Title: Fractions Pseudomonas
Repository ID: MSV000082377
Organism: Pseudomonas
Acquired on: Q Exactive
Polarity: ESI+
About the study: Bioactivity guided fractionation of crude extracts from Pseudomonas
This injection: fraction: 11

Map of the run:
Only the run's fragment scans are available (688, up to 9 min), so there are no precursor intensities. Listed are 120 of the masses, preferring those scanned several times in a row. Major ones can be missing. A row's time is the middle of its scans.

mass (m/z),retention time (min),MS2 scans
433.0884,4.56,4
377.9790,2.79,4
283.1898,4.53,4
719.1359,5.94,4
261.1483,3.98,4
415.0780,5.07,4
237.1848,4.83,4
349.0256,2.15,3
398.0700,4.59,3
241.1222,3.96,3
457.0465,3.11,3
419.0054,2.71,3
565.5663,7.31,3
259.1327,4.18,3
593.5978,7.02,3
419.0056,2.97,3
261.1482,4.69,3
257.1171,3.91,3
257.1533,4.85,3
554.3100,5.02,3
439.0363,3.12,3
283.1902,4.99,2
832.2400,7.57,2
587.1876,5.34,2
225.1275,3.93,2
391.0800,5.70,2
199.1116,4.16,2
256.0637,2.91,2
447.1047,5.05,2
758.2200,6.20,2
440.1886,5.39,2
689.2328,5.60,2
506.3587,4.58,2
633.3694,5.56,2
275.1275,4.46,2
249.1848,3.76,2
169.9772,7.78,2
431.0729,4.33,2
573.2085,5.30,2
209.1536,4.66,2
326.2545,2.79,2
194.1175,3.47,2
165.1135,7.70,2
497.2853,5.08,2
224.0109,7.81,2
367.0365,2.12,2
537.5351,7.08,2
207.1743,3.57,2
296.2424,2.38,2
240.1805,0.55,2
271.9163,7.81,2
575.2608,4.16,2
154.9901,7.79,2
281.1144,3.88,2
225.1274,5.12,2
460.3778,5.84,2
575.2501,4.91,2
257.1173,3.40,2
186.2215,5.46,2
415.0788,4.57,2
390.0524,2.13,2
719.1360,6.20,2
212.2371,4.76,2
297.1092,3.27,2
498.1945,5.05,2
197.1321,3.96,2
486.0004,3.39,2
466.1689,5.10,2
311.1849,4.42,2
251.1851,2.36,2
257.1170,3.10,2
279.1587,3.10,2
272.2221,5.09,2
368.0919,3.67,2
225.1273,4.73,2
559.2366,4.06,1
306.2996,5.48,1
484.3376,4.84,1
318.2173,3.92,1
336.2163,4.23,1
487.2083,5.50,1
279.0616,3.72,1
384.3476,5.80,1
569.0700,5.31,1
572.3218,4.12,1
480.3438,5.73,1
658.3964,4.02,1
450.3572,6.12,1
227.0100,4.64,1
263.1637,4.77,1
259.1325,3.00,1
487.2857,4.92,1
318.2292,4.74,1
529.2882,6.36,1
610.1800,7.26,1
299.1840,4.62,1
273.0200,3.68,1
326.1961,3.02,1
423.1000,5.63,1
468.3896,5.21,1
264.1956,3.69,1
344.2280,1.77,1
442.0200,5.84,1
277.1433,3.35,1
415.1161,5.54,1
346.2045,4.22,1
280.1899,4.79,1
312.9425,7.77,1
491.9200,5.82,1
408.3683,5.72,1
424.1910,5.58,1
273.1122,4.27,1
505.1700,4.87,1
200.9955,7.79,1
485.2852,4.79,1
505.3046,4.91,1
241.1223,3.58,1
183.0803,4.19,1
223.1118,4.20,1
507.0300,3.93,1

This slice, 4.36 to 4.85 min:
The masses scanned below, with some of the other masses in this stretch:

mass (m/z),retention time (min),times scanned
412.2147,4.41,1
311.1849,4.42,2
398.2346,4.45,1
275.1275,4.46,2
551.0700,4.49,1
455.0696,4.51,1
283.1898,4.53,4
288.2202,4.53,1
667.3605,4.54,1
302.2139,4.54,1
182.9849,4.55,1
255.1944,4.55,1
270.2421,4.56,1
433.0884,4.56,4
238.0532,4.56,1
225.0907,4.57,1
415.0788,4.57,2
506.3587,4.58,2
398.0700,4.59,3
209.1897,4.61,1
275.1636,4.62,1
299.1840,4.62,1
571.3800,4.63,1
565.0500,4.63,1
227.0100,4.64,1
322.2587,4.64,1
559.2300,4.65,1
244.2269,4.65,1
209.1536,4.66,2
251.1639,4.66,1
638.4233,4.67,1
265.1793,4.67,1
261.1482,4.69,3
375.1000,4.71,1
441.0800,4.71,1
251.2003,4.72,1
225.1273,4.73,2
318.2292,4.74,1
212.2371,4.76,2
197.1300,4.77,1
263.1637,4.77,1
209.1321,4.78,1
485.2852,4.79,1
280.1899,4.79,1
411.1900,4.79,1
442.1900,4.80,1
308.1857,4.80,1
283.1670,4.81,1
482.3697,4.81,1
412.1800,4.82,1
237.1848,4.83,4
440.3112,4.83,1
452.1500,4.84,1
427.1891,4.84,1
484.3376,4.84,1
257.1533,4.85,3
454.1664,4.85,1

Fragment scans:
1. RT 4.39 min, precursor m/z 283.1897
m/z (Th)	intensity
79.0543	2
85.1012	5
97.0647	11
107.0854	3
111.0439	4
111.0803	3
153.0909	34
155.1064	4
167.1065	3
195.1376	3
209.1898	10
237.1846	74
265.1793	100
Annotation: Likely formula C16H26O4 ([M+H]+, ion C16H27O4+).
Peak assignments:
85.1012 = C6H13+
97.0647 = C6H9O+
111.0439 = C6H7O2+
153.0909 = C9H13O2+
155.1064 = C9H15O2+
209.1898 = C14H25O+
237.1846 = C15H25O2+
265.1793 = C16H25O3+

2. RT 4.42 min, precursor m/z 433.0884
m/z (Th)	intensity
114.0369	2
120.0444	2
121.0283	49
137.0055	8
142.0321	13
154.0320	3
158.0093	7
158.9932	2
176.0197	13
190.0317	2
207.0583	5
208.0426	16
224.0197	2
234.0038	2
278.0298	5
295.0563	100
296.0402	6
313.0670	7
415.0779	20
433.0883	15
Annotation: Likely formula C20H20N2O5S2 ([M+H]+, ion C20H21N2O5S2+).
Peak assignments:
121.0283 = C7H5O2+
137.0055 = C7H5OS+
142.0321 = C6H8NOS+
176.0197 = C6H10NOS2+
207.0583 = C10H11N2OS+
208.0426 = C10H10NO2S+
278.0298 = C13H12NO2S2+
295.0563 = C13H15N2O2S2+
296.0402 = C13H14NO3S2+
313.0670 = C13H17N2O3S2+
415.0779 = C20H19N2O4S2+
433.0883 = precursor

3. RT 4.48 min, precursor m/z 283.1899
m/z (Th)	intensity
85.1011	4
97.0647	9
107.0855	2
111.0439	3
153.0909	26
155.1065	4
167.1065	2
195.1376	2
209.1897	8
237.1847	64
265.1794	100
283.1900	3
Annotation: Likely formula C16H26O4 ([M+H]+, ion C16H27O4+).
Peak assignments:
97.0647 = C6H9O+
153.0909 = C9H13O2+
209.1897 = C14H25O+
237.1847 = C15H25O2+
265.1794 = C16H25O3+
283.1900 = precursor

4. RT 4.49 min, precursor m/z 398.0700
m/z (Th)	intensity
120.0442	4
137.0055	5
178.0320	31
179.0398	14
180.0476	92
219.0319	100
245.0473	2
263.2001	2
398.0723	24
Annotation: Candidate ion formulas, none certain: C20H16NO6S+, score 0.30.

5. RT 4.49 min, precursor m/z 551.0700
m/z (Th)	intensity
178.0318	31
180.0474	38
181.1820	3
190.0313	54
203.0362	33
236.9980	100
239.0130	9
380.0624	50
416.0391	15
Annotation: Tentatively NS(=O)(=O)OCC1CC(Nc2ncncc2C(=O)c2ccn(Cc3cccc(Br)c3)n2)CC1O (C21H23BrN6O5S, [M+H]+).
Peak assignments:
178.0318 = C9H8NOS+
180.0474 = C9H10NOS+
190.0313 = C10H8NOS+
236.9980 = C5H10BrN4O2+
416.0391 = C14H19BrN5O3S+

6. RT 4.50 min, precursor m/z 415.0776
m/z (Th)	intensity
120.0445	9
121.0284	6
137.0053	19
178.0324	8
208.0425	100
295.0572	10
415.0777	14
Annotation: Comes out with scan 2, and together they fit one molecule, C20H20N2O5S2, as [M+H]+ there and [M+H-H2O]+ here. That would make the ion C20H19N2O4S2+.
Peak assignments:
120.0445 = C7H6NO+
121.0284 = C7H5O2+
137.0053 = C7H5OS+
178.0324 = C9H8NOS+
208.0425 = C10H10NO2S+
295.0572 = C13H15N2O2S2+
415.0777 = precursor

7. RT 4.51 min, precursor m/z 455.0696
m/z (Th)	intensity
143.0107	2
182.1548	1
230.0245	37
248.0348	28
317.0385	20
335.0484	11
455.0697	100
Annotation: Comes out with scan 2, and together they fit one molecule, C20H20N2O5S2, as [M+H]+ there and [M+Na]+ here. So this ion is probably C20H20N2NaO5S2+.
Peak assignments:
143.0107 = C7H4NaO2+
455.0697 = precursor

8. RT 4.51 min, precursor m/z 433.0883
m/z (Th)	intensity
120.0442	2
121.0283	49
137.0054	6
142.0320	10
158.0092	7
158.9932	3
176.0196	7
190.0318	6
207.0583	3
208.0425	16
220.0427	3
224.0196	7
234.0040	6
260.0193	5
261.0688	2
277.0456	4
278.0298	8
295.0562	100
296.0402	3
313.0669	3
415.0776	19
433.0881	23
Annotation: Likely formula C20H20N2O5S2 ([M+H]+, ion C20H21N2O5S2+).
Peak assignments:
121.0283 = C7H5O2+
137.0054 = C7H5OS+
142.0320 = C6H8NOS+
176.0196 = C6H10NOS2+
190.0318 = C10H8NOS+
208.0425 = C10H10NO2S+
224.0196 = C10H10NOS2+
234.0040 = C11H8NOS2+
260.0193 = C13H10NOS2+
278.0298 = C13H12NO2S2+
295.0562 = C13H15N2O2S2+
415.0776 = C20H19N2O4S2+
433.0881 = precursor

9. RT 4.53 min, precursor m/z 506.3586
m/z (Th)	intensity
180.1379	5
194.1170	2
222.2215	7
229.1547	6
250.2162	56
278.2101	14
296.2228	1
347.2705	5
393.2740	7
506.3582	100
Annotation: Candidate ion formulas, none certain: C28H48N3O5+, score 0.31.

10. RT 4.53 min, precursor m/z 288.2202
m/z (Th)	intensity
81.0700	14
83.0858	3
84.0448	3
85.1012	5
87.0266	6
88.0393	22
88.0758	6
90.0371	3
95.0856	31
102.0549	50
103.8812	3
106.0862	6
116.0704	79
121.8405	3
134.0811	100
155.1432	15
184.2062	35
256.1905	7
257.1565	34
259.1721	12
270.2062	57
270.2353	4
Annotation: Fragments with one fitting formula: 95.0856 C7H11+, 88.0758 C4H10NO+, 88.0393 C3H6NO2+, 85.1012 C6H13+, 81.0700 C6H9+.

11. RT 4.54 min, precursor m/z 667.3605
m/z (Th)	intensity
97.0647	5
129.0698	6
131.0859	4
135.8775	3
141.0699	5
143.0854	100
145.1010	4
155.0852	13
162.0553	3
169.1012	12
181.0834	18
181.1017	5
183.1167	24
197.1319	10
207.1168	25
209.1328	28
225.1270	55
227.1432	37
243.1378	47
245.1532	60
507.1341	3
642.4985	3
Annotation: Fragments with one fitting formula: 169.1012 C13H13+, 155.0852 C12H11+, 143.0854 C11H11+, 141.0699 C11H9+, 129.0698 C10H9+.

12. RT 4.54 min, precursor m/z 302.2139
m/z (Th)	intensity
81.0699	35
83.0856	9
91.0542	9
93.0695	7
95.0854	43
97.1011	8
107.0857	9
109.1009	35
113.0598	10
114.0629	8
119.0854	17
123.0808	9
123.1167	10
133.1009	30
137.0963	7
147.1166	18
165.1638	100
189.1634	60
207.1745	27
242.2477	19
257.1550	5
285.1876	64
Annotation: Ion formula C16H32NO2S+; adduct and structure open.
Peak assignments:
81.0699 = C6H9+
83.0856 = C6H11+
91.0542 = C7H7+
93.0695 = C7H9+
95.0854 = C7H11+
97.1011 = C7H13+
107.0857 = C8H11+
109.1009 = C8H13+
113.0598 = C6H9O2+
119.0854 = C9H11+
123.0808 = C8H11O+
123.1167 = C9H15+
133.1009 = C10H13+
137.0963 = C9H13O+
147.1166 = C11H15+
165.1638 = C12H21+
189.1634 = C14H21+
207.1745 = C14H23O+
242.2477 = C15H32NO+
285.1876 = C16H29O2S+

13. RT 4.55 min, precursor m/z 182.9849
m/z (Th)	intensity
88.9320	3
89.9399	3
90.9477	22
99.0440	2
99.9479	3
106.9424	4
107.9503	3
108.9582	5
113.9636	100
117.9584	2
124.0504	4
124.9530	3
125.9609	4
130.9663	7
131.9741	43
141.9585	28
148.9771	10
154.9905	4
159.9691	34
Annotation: Reads as inorganic or metal-containing ion.

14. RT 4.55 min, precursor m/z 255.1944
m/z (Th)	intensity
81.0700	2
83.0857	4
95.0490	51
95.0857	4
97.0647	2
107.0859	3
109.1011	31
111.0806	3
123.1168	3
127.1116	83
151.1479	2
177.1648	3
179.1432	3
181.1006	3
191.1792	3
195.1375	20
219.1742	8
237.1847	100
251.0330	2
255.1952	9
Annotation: Ion formula C15H27O3+; adduct and structure open.
Peak assignments:
83.0857 = C6H11+
95.0490 = C6H7O+
109.1011 = C8H13+
127.1116 = C8H15O+
195.1375 = C12H19O2+
219.1742 = C15H23O+
237.1847 = C15H25O2+
255.1952 = precursor

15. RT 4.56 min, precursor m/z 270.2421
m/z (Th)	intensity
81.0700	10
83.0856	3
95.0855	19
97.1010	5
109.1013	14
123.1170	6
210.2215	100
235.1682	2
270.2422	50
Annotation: Likely formula C16H31NO2 ([M+H]+, ion C16H32NO2+).
Peak assignments:
81.0700 = C6H9+
95.0855 = C7H11+
97.1010 = C7H13+
109.1013 = C8H13+
123.1170 = C9H15+
210.2215 = C14H28N+
270.2422 = precursor

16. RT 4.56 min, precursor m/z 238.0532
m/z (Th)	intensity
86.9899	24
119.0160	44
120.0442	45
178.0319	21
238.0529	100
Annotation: Likely formula C11H11NO3S ([M+H]+, ion C11H12NO3S+). Class: Carboxylic acids and derivatives.
Ranked candidates for C11H11NO3S [M+H]+:
COC(=O)C1CSC(c2ccccc2O)=N1 46%
not listed 54%
Peak assignments:
86.9899 = C3H3OS+
119.0160 = C4H7O2S+
120.0442 = C7H6NO+
178.0319 = C9H8NOS+
238.0529 = precursor

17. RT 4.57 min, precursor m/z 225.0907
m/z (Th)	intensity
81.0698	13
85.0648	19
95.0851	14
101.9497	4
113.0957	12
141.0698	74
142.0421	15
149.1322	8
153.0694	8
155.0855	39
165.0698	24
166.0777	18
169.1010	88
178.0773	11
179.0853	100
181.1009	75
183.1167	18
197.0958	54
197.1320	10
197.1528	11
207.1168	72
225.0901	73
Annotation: Ion formula C15H13O2+; adduct and structure open.
Peak assignments:
141.0698 = C11H9+
142.0421 = C10H6O+•
153.0694 = C12H9+
155.0855 = C12H11+
165.0698 = C13H9+
166.0777 = C13H10+•
169.1010 = C13H13+
178.0773 = C14H10+•
179.0853 = C14H11+
181.1009 = C14H13+
197.0958 = C14H13O+
225.0901 = precursor

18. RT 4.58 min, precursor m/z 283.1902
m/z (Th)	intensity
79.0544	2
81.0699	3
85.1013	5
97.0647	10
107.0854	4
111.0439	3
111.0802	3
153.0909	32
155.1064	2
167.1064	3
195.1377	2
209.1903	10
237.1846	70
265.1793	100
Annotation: Likely formula C16H26O4 ([M+H]+, ion C16H27O4+).
Peak assignments:
85.1013 = C6H13+
97.0647 = C6H9O+
153.0909 = C9H13O2+
209.1903 = C14H25O+
237.1846 = C15H25O2+
265.1793 = C16H25O3+

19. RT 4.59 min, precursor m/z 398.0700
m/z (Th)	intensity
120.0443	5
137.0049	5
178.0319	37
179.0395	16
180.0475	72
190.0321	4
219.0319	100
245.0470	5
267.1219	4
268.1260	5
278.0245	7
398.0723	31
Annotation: Candidate ion formulas, none certain: C20H16NO6S+, score 0.11.

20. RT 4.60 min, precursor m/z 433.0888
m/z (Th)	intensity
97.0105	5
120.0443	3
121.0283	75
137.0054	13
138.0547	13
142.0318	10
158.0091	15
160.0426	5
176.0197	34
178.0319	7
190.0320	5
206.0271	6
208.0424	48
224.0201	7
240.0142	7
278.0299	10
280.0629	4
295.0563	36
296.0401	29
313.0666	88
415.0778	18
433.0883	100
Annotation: Likely formula C20H20N2O5S2 ([M+H]+, ion C20H21N2O5S2+).
Peak assignments:
97.0105 = C5H5S+
121.0283 = C7H5O2+
137.0054 = C7H5OS+
138.0547 = C7H8NO2+
142.0318 = C6H8NOS+
160.0426 = C6H10NO2S+
176.0197 = C6H10NOS2+
178.0319 = C9H8NOS+
190.0320 = C10H8NOS+
206.0271 = C10H8NO2S+
208.0424 = C10H10NO2S+
224.0201 = C10H10NOS2+
240.0142 = C10H10NO2S2+
278.0299 = C13H12NO2S2+
280.0629 = C13H14NO4S+
295.0563 = C13H15N2O2S2+
296.0401 = C13H14NO3S2+
313.0666 = C13H17N2O3S2+
415.0778 = C20H19N2O4S2+
433.0883 = precursor

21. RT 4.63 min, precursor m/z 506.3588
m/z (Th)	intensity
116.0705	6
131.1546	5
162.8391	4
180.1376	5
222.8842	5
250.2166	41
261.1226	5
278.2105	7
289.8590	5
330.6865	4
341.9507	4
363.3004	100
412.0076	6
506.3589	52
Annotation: Candidate ion formulas, none certain: C28H48N3O5+, score 0.27. Fragments with one fitting formula: 116.0705 C5H10NO2+.

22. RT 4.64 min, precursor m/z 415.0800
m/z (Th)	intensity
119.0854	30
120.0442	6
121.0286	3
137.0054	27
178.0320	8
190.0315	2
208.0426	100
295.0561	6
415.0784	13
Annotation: This mass peaks at the same time as that of scan 2, and the two masses fit one molecule, C20H20N2O5S2, as [M+H]+ there and [M+H-H2O]+ here. So this ion is probably C20H19N2O4S2+.
Peak assignments:
119.0854 = C9H11+
120.0442 = C7H6NO+
137.0054 = C7H5OS+
178.0320 = C9H8NOS+
208.0426 = C10H10NO2S+
295.0561 = C13H15N2O2S2+
415.0784 = precursor

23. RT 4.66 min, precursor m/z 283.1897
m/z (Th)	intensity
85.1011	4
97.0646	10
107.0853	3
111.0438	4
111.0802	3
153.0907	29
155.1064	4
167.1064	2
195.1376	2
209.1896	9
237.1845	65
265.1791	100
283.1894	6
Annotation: Likely formula C16H26O4 ([M+H]+, ion C16H27O4+).
Peak assignments:
85.1011 = C6H13+
97.0646 = C6H9O+
153.0907 = C9H13O2+
209.1896 = C14H25O+
237.1845 = C15H25O2+
265.1791 = C16H25O3+
283.1894 = precursor

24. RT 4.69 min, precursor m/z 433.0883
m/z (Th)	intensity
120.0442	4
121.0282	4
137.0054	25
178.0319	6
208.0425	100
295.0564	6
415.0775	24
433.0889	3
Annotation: Likely formula C20H20N2O5S2 ([M+H]+, ion C20H21N2O5S2+). Class: Phenols.
Peak assignments:
120.0442 = C7H6NO+
137.0054 = C7H5OS+
178.0319 = C9H8NOS+
208.0425 = C10H10NO2S+
295.0564 = C13H15N2O2S2+
415.0775 = C20H19N2O4S2+
433.0889 = precursor

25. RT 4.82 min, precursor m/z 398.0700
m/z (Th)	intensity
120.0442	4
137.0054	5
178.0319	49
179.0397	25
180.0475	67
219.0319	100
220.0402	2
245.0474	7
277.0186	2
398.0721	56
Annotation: Candidate ion formulas, none certain: C20H16NO6S+, score 0.33.

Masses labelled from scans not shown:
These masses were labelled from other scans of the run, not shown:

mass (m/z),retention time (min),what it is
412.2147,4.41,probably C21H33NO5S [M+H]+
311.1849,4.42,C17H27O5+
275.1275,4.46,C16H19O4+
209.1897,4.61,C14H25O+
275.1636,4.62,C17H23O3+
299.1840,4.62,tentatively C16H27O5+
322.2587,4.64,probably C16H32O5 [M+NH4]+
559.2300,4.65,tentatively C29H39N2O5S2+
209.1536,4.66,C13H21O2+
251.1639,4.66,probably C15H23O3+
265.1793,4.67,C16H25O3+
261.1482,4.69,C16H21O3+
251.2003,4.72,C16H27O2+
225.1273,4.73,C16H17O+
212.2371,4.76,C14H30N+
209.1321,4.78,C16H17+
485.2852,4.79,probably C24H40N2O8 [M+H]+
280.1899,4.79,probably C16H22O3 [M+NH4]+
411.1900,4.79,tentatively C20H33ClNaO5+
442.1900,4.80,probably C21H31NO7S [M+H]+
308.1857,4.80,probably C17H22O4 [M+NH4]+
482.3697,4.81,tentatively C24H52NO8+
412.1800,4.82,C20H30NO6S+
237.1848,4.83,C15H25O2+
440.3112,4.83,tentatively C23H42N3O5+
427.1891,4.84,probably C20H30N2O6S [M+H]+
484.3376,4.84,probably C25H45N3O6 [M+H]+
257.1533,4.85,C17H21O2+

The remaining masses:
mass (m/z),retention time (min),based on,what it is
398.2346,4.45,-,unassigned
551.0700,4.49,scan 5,"tentatively NS(=O)(=O)OCC1CC(Nc2ncncc2C(=O)c2ccn(Cc3cccc(Br)c3)n2)CC1O, C21H23BrN6O5S [M+H]+"
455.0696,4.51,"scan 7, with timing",probably [M+Na]+ of the molecule that gives 433.0884 (C20H20N2O5S2)
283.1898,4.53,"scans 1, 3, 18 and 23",probably C16H26O4 [M+H]+
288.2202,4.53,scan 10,unassigned
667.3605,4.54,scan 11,unassigned
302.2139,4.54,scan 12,C16H32NO2S+
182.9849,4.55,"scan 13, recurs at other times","probably an inorganic or metal-containing ion (perhaps background, or a peak's tail)"
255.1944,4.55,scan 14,C15H27O3+
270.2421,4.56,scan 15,probably C16H31NO2 [M+H]+
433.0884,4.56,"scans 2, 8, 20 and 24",probably C20H20N2O5S2 [M+H]+
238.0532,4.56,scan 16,probably C11H11NO3S [M+H]+
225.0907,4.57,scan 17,C15H13O2+
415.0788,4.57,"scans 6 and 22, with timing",probably [M+H-H2O]+ of the molecule that gives 433.0884 (C20H20N2O5S2)
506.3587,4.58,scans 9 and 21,unassigned
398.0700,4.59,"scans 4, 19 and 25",unassigned
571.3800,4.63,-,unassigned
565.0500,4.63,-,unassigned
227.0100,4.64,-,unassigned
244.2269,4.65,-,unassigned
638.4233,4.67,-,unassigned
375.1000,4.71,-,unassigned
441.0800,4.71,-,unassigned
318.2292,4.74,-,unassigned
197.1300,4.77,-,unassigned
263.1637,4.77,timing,probably [M+H]+ of the molecule that gives 280.1899 (C16H22O3)
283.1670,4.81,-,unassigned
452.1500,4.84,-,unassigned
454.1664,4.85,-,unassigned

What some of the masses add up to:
- At 4.56 min, 3 masses probably come from one molecule, C20H20N2O5S2: 433.0884 [M+H]+, 455.0696 [M+Na]+ and 415.0788 [M+H-H2O]+.
- At 4.79 min, 2 masses probably come from one molecule, C16H22O3: 280.1899 [M+NH4]+ and 263.1637 [M+H]+.